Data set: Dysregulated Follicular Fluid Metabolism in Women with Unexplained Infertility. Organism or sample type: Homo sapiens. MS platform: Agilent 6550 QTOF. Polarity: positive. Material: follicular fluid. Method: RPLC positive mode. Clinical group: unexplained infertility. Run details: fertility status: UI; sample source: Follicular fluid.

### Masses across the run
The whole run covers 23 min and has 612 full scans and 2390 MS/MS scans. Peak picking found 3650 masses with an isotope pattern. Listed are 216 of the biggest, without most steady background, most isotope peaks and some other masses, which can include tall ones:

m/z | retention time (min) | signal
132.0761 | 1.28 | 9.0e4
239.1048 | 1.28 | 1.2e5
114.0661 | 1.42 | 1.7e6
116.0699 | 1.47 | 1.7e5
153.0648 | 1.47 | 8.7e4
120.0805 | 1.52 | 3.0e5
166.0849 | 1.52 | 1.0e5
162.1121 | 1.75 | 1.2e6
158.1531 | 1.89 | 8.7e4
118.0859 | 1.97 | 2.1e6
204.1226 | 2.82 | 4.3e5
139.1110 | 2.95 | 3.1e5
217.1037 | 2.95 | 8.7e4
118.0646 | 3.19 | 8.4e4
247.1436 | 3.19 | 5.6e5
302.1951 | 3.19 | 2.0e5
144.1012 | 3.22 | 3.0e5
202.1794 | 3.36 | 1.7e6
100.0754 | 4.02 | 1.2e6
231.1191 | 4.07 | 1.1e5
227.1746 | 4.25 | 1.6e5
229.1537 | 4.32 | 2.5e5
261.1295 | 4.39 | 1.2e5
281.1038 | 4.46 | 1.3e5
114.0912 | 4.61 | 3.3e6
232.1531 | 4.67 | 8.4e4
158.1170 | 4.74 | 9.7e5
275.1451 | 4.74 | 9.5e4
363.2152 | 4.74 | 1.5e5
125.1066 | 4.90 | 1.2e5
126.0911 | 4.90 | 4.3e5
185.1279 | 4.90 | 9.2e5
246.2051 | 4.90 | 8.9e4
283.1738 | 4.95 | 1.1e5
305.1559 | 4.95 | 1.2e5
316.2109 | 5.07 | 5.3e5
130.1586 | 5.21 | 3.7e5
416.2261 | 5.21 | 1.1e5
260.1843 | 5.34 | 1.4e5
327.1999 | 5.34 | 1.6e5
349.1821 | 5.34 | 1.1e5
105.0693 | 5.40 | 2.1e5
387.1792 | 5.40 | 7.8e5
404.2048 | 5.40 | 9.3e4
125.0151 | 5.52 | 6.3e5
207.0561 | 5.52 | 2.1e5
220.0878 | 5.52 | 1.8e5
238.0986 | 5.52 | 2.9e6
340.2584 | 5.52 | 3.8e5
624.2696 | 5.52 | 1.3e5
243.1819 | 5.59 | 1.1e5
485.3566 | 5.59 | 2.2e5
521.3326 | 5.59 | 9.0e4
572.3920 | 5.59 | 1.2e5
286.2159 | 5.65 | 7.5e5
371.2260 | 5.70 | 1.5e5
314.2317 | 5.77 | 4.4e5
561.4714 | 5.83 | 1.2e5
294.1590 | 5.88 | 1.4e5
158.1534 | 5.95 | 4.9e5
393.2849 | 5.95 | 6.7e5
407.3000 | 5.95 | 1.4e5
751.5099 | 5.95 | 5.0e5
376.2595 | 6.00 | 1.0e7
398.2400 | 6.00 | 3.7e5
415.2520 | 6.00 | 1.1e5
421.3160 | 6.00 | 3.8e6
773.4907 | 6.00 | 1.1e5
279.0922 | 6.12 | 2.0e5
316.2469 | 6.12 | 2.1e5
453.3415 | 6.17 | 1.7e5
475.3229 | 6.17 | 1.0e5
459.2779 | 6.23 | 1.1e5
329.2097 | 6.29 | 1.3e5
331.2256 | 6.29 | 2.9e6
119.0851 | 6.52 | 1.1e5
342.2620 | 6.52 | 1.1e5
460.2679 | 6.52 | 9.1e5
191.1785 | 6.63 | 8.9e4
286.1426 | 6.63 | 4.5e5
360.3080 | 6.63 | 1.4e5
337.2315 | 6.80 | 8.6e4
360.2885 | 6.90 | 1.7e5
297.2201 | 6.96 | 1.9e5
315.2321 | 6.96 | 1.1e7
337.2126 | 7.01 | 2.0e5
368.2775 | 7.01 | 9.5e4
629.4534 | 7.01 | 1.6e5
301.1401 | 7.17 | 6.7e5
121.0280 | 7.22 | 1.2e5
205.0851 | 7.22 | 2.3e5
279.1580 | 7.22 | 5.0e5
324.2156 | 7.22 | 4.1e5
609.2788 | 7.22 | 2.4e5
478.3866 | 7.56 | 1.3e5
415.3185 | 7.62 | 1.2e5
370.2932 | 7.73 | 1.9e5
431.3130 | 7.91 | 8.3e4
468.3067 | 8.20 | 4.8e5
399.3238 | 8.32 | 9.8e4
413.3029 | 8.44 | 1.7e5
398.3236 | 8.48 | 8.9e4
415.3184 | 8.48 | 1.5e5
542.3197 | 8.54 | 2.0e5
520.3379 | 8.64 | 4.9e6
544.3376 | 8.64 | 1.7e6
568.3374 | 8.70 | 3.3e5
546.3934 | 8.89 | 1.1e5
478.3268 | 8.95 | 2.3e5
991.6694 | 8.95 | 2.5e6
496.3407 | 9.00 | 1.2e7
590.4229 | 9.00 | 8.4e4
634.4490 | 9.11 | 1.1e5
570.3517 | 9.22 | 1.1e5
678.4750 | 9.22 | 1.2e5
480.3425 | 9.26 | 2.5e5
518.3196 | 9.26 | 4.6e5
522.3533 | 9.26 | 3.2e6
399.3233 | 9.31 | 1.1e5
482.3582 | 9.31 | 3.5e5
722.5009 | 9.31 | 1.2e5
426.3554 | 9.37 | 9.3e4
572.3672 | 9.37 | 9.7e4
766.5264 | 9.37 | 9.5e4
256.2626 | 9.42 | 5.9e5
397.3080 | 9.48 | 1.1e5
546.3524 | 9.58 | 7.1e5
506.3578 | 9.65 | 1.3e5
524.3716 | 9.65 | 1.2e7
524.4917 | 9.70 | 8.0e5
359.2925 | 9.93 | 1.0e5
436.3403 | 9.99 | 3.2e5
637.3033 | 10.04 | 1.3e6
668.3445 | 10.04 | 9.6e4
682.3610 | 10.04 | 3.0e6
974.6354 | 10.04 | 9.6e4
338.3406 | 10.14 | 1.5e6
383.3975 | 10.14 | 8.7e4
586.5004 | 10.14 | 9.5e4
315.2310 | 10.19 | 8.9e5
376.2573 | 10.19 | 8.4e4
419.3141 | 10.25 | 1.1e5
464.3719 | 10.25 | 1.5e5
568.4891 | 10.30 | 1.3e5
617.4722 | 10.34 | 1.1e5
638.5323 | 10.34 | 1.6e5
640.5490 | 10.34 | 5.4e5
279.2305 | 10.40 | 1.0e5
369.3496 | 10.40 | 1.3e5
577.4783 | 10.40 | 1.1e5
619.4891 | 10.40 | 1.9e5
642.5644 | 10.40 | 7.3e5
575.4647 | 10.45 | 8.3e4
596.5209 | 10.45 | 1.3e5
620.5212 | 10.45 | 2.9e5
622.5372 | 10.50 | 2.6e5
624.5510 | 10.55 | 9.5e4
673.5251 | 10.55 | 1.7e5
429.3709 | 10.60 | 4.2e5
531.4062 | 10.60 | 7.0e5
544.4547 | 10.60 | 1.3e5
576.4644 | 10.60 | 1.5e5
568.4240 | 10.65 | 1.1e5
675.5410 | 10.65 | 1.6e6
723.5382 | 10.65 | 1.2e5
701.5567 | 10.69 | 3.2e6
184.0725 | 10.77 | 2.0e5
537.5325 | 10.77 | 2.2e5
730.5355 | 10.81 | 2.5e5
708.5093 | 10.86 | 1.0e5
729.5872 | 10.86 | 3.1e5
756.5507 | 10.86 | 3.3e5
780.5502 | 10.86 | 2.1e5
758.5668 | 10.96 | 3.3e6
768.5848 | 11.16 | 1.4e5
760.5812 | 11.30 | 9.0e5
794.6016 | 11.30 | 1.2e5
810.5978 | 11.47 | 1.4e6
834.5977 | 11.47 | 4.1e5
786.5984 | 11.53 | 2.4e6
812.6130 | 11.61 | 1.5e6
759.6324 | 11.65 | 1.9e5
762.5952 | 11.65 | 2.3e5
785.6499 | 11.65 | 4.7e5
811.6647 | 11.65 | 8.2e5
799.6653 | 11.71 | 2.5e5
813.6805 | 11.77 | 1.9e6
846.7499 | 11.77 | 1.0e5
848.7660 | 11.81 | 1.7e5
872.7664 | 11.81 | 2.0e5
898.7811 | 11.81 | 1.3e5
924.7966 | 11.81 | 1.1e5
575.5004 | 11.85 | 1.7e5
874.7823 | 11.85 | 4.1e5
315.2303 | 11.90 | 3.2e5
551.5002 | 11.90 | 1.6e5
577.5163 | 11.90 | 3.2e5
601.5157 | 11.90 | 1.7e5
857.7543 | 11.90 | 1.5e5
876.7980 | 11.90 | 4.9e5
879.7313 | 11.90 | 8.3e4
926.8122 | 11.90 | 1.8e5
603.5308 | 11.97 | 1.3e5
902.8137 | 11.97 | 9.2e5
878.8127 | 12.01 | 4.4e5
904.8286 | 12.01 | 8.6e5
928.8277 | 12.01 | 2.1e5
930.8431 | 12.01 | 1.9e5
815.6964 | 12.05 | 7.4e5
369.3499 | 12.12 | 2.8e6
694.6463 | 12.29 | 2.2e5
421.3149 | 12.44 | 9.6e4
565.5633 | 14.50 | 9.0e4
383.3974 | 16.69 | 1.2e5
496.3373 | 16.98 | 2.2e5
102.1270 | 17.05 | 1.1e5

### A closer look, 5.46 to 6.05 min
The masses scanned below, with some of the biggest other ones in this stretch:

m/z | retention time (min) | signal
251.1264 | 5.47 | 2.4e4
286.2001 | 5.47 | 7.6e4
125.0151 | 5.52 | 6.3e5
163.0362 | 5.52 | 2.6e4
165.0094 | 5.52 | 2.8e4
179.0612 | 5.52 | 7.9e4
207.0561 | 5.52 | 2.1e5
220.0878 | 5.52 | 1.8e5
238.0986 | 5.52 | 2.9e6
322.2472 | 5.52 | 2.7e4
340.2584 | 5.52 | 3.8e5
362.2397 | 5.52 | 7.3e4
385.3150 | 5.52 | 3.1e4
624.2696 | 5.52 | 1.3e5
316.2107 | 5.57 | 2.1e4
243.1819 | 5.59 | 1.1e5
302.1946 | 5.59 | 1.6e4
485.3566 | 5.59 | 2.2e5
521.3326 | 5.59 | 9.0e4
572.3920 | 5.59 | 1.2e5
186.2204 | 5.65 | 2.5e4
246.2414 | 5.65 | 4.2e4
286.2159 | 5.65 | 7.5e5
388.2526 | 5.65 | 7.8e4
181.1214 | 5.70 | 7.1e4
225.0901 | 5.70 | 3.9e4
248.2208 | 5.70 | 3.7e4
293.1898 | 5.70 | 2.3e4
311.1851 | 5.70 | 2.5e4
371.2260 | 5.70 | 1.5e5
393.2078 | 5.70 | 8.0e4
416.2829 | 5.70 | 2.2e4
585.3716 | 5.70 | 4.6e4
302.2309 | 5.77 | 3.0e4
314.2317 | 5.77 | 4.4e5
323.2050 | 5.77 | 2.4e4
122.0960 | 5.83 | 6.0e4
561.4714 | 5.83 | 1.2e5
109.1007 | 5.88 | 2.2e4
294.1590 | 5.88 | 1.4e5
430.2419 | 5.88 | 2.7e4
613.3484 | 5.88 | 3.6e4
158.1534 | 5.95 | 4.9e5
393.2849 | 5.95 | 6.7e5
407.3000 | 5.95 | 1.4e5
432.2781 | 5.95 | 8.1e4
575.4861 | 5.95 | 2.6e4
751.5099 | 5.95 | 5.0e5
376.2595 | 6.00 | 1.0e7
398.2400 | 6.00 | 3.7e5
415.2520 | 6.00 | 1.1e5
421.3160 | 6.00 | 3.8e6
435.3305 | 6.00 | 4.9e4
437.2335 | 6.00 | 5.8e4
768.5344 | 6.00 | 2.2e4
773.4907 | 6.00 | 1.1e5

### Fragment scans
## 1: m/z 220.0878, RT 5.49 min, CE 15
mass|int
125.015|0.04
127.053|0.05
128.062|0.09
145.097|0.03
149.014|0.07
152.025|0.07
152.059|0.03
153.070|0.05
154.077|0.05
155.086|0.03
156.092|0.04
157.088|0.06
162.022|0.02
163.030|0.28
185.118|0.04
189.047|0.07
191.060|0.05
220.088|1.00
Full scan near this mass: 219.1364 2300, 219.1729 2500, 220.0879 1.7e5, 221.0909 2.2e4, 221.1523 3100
[M+H-H2O]+ of C13H16ClNO, probably Ketamine, CNC1(c2ccccc2Cl)CCCCC1=O. Confidence 0.80.
Chance of each structure for C13H16ClNO [M+H-H2O]+:
Ketamine, CNC1(c2ccccc2Cl)CCCCC1=O: 80%
1-(2-chlorophenyl)-2-methyliminocyclohexan-1-ol, CN=C1CCCCC1(O)c1ccccc1Cl: 7%
2-(4-chlorophenyl)-2-(methylamino)cyclohexan-1-one, CNC1(c2ccc(Cl)cc2)CCCCC1=O: 4%
something else: 9%
Peak formulas, by exact mass:
125.015: C7H6Cl+ chlorobenzyl
127.053: C10H7+ (loss of C3H8ClN)
128.062: C10H8+•
149.014: C9H6Cl+ (loss of C4H9N)
152.025: C8H7ClN+ (loss of C5H8)
154.077: C12H10+•
156.092: C12H12+•
157.088: C11H11N+•
163.030: C10H8Cl+ (loss of C3H7N)
220.088: C13H15ClN+ precursor

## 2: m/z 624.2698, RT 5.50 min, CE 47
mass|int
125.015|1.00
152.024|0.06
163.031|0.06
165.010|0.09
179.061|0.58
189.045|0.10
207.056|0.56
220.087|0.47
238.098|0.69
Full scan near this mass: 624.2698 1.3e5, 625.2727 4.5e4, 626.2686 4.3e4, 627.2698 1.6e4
Ranked ion formulas (unconfirmed): C35H43ClNO7+, score 0.21. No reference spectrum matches.

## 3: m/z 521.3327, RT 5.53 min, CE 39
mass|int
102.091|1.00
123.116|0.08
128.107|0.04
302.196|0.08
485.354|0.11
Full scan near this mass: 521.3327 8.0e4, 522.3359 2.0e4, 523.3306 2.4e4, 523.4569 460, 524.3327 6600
Neutral losses: HCl to 485.354. By mass alone: 123.116 C9H15+, 102.091 C5H12NO+. Ranked ion formulas (unconfirmed): C26H50ClN2O6+, score 0.23. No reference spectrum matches.

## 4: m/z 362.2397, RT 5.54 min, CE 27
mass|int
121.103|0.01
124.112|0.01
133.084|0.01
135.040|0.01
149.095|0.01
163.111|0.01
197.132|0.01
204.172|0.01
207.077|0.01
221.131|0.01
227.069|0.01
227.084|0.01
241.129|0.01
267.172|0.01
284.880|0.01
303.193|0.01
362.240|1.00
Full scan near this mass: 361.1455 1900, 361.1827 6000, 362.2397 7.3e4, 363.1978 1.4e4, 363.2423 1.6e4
Composition C18H33N3NaO3+; not identified further. This ion alone may not settle the call.

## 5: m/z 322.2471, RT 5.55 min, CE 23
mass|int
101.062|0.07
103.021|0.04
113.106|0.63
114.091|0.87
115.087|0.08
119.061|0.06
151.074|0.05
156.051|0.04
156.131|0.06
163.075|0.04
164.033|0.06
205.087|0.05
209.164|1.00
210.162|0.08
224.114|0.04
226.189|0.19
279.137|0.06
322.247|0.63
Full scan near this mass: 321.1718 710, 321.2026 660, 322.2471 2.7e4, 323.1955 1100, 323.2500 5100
Ion formula probably C18H32N3O2+. Confidence 0.83.
Peak formulas, by exact mass:
113.106: C6H13N2+
114.091: C6H12NO+
115.087: C5H11N2O+
151.074: C9H11O2+
163.075: C10H11O2+
209.164: C12H21N2O+
226.189: C12H24N3O+ (loss of C6H8O)
322.247: C18H32N3O2+ precursor

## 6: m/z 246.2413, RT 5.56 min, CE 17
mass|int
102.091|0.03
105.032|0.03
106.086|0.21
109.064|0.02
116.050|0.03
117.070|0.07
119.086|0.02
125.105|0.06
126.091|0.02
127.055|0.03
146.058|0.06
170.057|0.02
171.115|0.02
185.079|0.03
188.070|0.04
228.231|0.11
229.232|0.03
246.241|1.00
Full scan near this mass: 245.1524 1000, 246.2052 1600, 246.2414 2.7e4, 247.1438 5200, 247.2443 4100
Composition C14H32NO2+; not identified further.

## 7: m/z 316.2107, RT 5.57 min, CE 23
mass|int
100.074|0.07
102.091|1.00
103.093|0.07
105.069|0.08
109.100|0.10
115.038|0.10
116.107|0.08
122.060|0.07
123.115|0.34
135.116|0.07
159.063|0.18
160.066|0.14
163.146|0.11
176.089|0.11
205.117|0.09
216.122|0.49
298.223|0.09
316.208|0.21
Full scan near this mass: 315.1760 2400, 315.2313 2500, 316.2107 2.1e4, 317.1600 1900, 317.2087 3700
Likely formula C16H29NO5 ([M+H]+, ion C16H30NO5+). Confidence 0.77.
Chance of each structure for C16H29NO5 [M+H]+:
COC(=O)CCC(=O)OCCN1C(C)(C)CC(O)CC1(C)C: 44%
C=C(CC(=O)OC)OOCCN1C(C)(C)CC(O)CC1(C)C: 16%
something else: 40%
Peak formulas, by exact mass:
102.091: C5H12NO+
105.069: C8H9+
109.100: C8H13+
115.038: C5H7O3+
116.107: C6H14NO+
122.060: C7H8NO+
123.115: C9H15+
135.116: C10H15+
163.146: C12H19+
216.122: C10H18NO4+
316.208: C16H30NO5+ precursor

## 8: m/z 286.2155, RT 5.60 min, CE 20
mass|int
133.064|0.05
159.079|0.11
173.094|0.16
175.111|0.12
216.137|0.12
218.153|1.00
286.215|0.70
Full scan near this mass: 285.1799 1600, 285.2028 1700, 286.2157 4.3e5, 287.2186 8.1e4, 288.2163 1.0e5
[M+H]+ of C19H27NO; probably Pentazocine, CC(C)=CCN1CCC2(C)c3cc(O)ccc3CC1C2C or a near isomer. Confidence 0.78.
Chance of each structure for C19H27NO [M+H]+:
Pentazocine, CC(C)=CCN1CCC2(C)c3cc(O)ccc3CC1C2C: 49%
CC(C)=CCN1CCC2(C)c3cc(O)ccc3CCC2C1: 11%
C=CC(C)(C)N1CCC2(C)CC(Cc3ccc(O)cc32)C1: 6%
CC(C)=CCN1CCC2(C)Cc3cc(O)ccc3C1C2C: 5%
CC(C)=CCN1CCC2(C)CC(Cc3ccc(O)cc32)C1: 3%
something else: 26%
Peak formulas, by exact mass:
133.064: C9H9O+
159.079: C11H11O+
173.094: C12H13O+
175.111: C12H15O+
216.137: C14H18NO+ (loss of C5H10)
218.153: C14H20NO+ (loss of C5H8)
286.215: C19H28NO+ precursor

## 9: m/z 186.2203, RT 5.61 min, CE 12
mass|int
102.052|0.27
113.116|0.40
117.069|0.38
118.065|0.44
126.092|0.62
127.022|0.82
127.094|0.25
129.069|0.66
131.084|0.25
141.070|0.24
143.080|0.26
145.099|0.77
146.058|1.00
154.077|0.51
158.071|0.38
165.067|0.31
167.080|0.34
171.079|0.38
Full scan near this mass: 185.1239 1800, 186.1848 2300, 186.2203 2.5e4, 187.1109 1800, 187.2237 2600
Ion formula probably C12H28N+. Some main peaks are unassigned, so the spectrum may be mixed.

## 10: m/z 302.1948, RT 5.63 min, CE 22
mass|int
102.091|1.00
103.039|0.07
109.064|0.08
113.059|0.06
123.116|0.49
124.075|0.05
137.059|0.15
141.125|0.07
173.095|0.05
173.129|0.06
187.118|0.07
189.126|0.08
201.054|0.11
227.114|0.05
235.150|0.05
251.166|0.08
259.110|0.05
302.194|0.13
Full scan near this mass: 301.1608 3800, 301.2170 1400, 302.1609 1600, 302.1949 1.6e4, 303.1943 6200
Ion formula probably C15H28NO5+. Confidence 0.84.
Chance of each structure for C15H27NO5 [M+H]+:
CCON1C(C)(C)CC(OC(=O)CCC(=O)O)CC1(C)C: 14%
CC1(C)CC(OC(=O)CCC(=O)O)CC(C)(C)N1CCO: 10%
something else: 76%
Peak formulas, by exact mass:
102.091: C5H12NO+
103.039: C4H7O3+
109.064: C7H9O+
113.059: C6H9O2+
123.116: C9H15+
124.075: C7H10NO+
137.059: C8H9O2+
173.095: C12H13O+
189.126: C13H17O+
302.194: C15H28NO5+ precursor

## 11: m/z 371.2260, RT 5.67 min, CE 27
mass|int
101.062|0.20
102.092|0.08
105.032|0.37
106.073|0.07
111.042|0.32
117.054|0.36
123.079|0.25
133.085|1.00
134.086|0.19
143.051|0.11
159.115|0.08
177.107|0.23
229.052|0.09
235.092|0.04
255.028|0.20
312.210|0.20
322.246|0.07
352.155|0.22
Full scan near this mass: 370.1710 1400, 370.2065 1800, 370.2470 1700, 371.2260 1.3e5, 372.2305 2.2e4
Ion formula probably C16H35O9+. Some main peaks are unassigned, so the spectrum may be mixed.

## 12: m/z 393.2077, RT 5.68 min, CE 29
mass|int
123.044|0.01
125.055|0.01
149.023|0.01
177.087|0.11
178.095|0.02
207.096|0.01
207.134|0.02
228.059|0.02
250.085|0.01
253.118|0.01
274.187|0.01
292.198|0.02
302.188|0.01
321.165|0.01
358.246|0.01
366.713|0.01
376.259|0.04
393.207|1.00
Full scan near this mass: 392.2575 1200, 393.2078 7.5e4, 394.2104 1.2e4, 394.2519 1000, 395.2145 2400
Comes out with scan 11, and the two masses fit one molecule, C16H34O9, as [M+H]+ there and [M+Na]+ here. That would make the ion C16H34NaO9+.
Peak formulas, by exact mass:
123.044: C7H7O2+
149.023: C8H5O3+
393.207: C16H34NaO9+ precursor

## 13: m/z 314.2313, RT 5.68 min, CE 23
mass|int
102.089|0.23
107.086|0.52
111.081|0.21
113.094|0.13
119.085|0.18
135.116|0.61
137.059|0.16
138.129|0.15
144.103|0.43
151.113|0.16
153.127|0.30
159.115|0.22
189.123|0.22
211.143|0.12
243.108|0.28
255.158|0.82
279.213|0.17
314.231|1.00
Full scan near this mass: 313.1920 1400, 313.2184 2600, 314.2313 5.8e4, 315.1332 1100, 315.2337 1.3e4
Ion formula probably C17H32NO4+.

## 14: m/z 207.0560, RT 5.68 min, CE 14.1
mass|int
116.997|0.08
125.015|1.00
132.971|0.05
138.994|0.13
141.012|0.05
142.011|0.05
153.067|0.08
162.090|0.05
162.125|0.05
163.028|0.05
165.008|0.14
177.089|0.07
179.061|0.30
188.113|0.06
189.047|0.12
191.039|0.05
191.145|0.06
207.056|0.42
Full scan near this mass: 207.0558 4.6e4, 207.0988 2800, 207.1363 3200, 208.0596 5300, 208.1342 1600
Ion formula probably C12H12ClO+. Confidence 0.65.
Peak formulas, by exact mass:
125.015: C7H6Cl+ (loss of C5H6O)
138.994: C7H4ClO+ (loss of C5H8)
179.061: C11H12Cl+ (loss of CO)
207.056: C12H12ClO+ precursor

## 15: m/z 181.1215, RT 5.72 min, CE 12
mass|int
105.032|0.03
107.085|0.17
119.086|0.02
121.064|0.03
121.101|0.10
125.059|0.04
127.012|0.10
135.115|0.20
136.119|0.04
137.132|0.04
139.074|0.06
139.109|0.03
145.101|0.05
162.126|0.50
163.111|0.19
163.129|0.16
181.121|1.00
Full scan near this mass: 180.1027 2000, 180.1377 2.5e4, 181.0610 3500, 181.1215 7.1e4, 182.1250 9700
Composition C11H17O2+; not identified further.

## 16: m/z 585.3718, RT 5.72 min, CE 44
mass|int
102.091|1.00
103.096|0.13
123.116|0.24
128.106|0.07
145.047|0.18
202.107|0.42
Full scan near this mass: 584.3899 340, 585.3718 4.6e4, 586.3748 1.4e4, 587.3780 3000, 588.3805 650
Ion formula probably C30H53N2O9+. Confidence 0.69.
Chance of each structure for C30H52N2O9 [M+H]+:
CC1(C)CC(OC(=O)CCC(=O)OC2CC(C)(C)N(CCOC(=O)CCC(=O)O)C(C)(C)C2)CC(C)(C)N1CCO (in silico): 10%
something else: 90%
Peak formulas, by exact mass:
102.091: C5H12NO+
123.116: C9H15+
128.106: C7H14NO+
202.107: C9H16NO4+

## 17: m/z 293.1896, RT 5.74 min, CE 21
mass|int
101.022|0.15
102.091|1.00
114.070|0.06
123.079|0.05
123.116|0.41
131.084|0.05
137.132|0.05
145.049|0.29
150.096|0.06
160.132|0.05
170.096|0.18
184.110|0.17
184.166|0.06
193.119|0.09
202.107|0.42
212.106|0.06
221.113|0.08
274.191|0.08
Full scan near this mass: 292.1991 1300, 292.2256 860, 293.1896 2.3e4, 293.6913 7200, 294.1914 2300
By mass alone: 123.116 C9H15+, 102.091 C5H12NO+. No confident formula. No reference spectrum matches.

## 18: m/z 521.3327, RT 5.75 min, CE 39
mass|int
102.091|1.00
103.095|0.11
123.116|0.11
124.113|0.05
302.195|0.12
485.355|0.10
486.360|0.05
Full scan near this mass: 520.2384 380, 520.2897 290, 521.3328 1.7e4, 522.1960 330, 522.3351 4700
Neutral losses: HCl to 485.355. By mass alone: 123.116 C9H15+, 102.091 C5H12NO+. Ranked ion formulas (unconfirmed): C24H49N4O6S+, score 0.47; C26H50ClN2O6+, score 0.33. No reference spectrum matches.

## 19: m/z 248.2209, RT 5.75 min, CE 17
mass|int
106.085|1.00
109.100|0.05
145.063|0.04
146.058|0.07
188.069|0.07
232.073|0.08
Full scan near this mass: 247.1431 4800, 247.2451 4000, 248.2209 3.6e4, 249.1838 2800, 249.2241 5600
By mass alone: 106.085 C4H12NO2+. Ranked ion formulas (unconfirmed): C13H30NO3+, score 0.26. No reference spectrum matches.

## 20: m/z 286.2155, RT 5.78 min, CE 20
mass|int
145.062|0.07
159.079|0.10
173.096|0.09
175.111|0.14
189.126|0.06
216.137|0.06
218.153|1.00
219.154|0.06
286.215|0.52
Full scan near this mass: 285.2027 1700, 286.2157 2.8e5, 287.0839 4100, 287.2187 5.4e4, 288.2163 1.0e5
Neutral losses: C5H8 to 218.153. Ranked ion formulas (unconfirmed): C19H28NO+, score 0.72. Top candidate: [M+H]+ of C19H27NO. If C19H28NO+: fragment formulas: 218.153 C14H20NO+, 216.137 C14H18NO+, 189.126 C13H17O+, 175.111 C12H15O+, 173.096 C12H13O+, 159.079 C11H11O+. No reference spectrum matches.

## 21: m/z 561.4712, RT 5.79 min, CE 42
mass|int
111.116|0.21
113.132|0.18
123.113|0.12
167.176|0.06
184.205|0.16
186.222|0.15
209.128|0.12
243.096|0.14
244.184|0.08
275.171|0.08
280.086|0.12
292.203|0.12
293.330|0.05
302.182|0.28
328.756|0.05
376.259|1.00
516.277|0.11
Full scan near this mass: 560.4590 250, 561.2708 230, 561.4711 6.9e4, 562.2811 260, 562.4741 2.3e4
By mass alone: 113.132 C8H17+, 111.116 C8H15+. Ranked ion formulas (unconfirmed): C33H61N4O3+, score 0.09. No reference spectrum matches.

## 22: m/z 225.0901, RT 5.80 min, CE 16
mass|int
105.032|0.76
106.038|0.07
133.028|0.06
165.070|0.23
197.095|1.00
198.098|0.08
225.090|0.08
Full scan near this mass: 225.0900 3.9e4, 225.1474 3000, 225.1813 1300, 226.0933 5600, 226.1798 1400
Tentatively methyl 2-hydroxy-2,2-diphenylacetate, COC(=O)C(O)(c1ccccc1)c1ccccc1 (C15H14O3, [M+H-H2O]+). Confidence 0.65.
Chance of each structure for C15H14O3 [M+H-H2O]+:
methyl 2-hydroxy-2,2-diphenylacetate, COC(=O)C(O)(c1ccccc1)c1ccccc1: 65%
something else: 35%
Peak formulas, by exact mass:
105.032: C7H5O+
133.028: C8H5O2+ (loss of C7H8)
165.070: C13H9+ (loss of C2H4O2)
197.095: C14H13O+ (loss of CO)
225.090: C15H13O2+ precursor

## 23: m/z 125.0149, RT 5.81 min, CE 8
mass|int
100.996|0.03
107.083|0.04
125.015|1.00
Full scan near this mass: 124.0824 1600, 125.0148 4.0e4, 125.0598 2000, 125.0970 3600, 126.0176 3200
Composition C7H6Cl+; not identified further. Possibly formed in the source.

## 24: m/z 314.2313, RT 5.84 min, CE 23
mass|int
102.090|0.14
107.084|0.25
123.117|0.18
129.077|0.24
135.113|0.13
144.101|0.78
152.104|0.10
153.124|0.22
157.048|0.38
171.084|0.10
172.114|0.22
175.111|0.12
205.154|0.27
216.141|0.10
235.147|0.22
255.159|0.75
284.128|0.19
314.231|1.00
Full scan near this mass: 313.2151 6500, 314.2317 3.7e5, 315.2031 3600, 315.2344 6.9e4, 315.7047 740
Composition C17H32NO4+; not identified further. A better scan would help confirm this.

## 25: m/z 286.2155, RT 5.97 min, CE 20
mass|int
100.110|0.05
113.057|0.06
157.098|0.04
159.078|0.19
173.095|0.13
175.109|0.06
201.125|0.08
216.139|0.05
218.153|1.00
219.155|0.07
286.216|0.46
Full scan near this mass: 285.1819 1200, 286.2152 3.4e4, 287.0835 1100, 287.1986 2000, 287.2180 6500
Ion formula probably C19H28NO+. A better scan would help confirm this. Confidence 0.85.
Chance of each structure for C19H27NO [M+H]+:
Pentazocine, CC(C)=CCN1CCC2(C)c3cc(O)ccc3CC1C2C: 24%
CC(C)=CCN1C2CCCC(c3cccc(O)c3)(C2)C1C: 11%
CC(C)=CCN1CCC2(C)c3cc(O)ccc3CCC2C1: 4%
something else: 61%
Peak formulas, by exact mass:
173.095: C12H13O+
218.153: C14H20NO+ (loss of C5H8)
286.216: C19H28NO+ precursor

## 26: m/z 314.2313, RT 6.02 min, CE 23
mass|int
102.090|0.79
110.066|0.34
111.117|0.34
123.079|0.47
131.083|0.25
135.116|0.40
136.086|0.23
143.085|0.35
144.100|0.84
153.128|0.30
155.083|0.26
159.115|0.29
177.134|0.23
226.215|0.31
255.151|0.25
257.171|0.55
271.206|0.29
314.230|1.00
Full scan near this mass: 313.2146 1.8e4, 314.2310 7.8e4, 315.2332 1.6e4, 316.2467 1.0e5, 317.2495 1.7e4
Composition C17H32NO4+; not identified further. A better scan would help confirm this. Some main peaks are unassigned, so the spectrum may be mixed.

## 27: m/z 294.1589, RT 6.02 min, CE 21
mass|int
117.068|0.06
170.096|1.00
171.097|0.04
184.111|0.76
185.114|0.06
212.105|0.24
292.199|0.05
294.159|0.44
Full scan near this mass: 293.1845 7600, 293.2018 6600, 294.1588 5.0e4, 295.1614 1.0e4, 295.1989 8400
Tentatively ondansetron, Cc1nccn1CC1CCc2c(c3ccccc3n2C)C1=O (C18H19N3O, [M+H]+). Confidence 0.68.
Chance of each structure for C18H19N3O [M+H]+:
ondansetron, Cc1nccn1CC1CCc2c(c3ccccc3n2C)C1=O: 68%
something else: 32%
Peak formulas, by exact mass:
117.068: C9H9+
170.096: C12H12N+
184.111: C13H14N+
212.105: C14H14NO+ (loss of C4H6N2)
294.159: C18H20N3O+ precursor

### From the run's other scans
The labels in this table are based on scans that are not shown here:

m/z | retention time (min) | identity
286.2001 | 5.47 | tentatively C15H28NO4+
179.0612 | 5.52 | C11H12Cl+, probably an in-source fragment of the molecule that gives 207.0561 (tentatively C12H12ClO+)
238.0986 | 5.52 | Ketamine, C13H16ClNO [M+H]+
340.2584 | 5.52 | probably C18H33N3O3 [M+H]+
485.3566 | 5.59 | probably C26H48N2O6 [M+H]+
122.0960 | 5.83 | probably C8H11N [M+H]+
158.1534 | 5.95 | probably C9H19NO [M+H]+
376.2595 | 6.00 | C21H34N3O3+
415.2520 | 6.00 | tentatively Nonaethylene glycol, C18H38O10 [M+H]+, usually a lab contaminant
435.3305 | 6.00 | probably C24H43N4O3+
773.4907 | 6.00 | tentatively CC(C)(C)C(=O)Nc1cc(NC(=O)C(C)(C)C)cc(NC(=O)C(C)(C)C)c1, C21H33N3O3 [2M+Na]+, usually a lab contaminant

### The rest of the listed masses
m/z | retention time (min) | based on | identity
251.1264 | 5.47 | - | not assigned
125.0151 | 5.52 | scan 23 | probably C7H6Cl+
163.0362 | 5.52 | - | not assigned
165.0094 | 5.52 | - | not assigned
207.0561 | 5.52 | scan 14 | tentatively C12H12ClO+
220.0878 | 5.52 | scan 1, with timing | probably [M+H-H2O]+ of the molecule that gives 238.0986 (Ketamine)
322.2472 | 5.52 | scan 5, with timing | probably [M+H-H2O]+ of the molecule that gives 340.2584 (C18H33N3O3)
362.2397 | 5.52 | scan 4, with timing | probably [M+Na]+ of the molecule that gives 340.2584 (C18H33N3O3)
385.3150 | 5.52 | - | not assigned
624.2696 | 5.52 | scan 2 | not assigned
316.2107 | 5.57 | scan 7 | probably C16H29NO5 [M+H]+
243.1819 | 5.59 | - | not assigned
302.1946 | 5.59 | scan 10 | tentatively C15H28NO5+
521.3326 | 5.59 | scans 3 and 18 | not assigned
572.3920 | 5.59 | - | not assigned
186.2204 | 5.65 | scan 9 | tentatively C12H28N+ (the spectrum may be mixed)
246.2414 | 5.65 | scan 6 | probably C14H32NO2+
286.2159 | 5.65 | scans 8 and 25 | likely Pentazocine or an isomer, C19H27NO [M+H]+
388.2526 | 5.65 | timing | probably [M+NH4]+ of the molecule that gives 371.2260 (tentatively C16H34O9), in a PEG-type series, so probably a contaminant
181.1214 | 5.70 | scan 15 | probably C11H17O2+
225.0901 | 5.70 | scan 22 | tentatively methyl 2-hydroxy-2,2-diphenylacetate, C15H14O3 [M+H-H2O]+
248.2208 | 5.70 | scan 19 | not assigned
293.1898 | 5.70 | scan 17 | not assigned
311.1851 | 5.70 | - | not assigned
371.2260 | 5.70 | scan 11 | tentatively C16H35O9+ (the spectrum may be mixed), which with 393.2078 and 388.2526 fits [M+H]+ of C16H34O9, in a PEG-type series, so probably a contaminant
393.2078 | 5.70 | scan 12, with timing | probably [M+Na]+ of the molecule that gives 371.2260 (tentatively C16H34O9), in a PEG-type series, so probably a contaminant
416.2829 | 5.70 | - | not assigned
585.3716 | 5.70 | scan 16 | tentatively C30H53N2O9+
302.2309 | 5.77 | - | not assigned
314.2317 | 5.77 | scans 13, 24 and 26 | tentatively C17H32NO4+
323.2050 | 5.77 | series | likely a PEG-type polymer or detergent, one of a series with steps of C2H4O
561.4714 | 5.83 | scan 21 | not assigned
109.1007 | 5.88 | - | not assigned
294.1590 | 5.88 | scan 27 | tentatively ondansetron, C18H19N3O [M+H]+
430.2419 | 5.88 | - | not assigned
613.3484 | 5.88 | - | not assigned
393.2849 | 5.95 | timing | probably [M+NH4]+ of the molecule that gives 773.4907 (C21H33N3O3), usually a lab contaminant
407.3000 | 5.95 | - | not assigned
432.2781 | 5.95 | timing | probably [M+NH4]+ of the molecule that gives 415.2520 (tentatively Nonaethylene glycol), usually a lab contaminant
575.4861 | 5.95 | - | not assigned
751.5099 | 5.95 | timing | probably [2M+H]+ of the molecule that gives 773.4907 (C21H33N3O3), usually a lab contaminant
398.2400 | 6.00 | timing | probably [M+Na]+ of the molecule that gives 773.4907 (C21H33N3O3), usually a lab contaminant
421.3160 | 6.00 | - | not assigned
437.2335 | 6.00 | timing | probably [M+Na]+ of the molecule that gives 415.2520 (tentatively Nonaethylene glycol), usually a lab contaminant
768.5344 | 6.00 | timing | probably [2M+NH4]+ of the molecule that gives 773.4907 (C21H33N3O3), usually a lab contaminant

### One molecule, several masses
- At 5.52 min, 2 masses probably come from one molecule, Ketamine (C13H16ClNO): 238.0986 [M+H]+ and 220.0878 [M+H-H2O]+.
- At 5.52 min, 3 masses probably come from one molecule, C18H33N3O3: 340.2584 [M+H]+, 362.2397 [M+Na]+ and 322.2472 [M+H-H2O]+.
- At 5.70 min, 3 masses probably come from one molecule, C16H34O9, in a PEG-type series, so probably a contaminant: 371.2260 [M+H]+, 393.2078 [M+Na]+ and 388.2526 [M+NH4]+.
- At 6.00 min, 3 masses probably come from one molecule, tentatively Nonaethylene glycol (C18H38O10), usually a lab contaminant: 415.2520 [M+H]+, 437.2335 [M+Na]+ and 432.2781 [M+NH4]+.
- At 6.00 min, 5 masses probably come from one molecule, tentatively CC(C)(C)C(=O)Nc1cc(NC(=O)C(C)(C)C)cc(NC(=O)C(C)(C)C)c1 (C21H33N3O3), usually a lab contaminant: 773.4907 [2M+Na]+, 398.2400 [M+Na]+, 393.2849 [M+NH4]+, 751.5099 [2M+H]+ and 768.5344 [2M+NH4]+.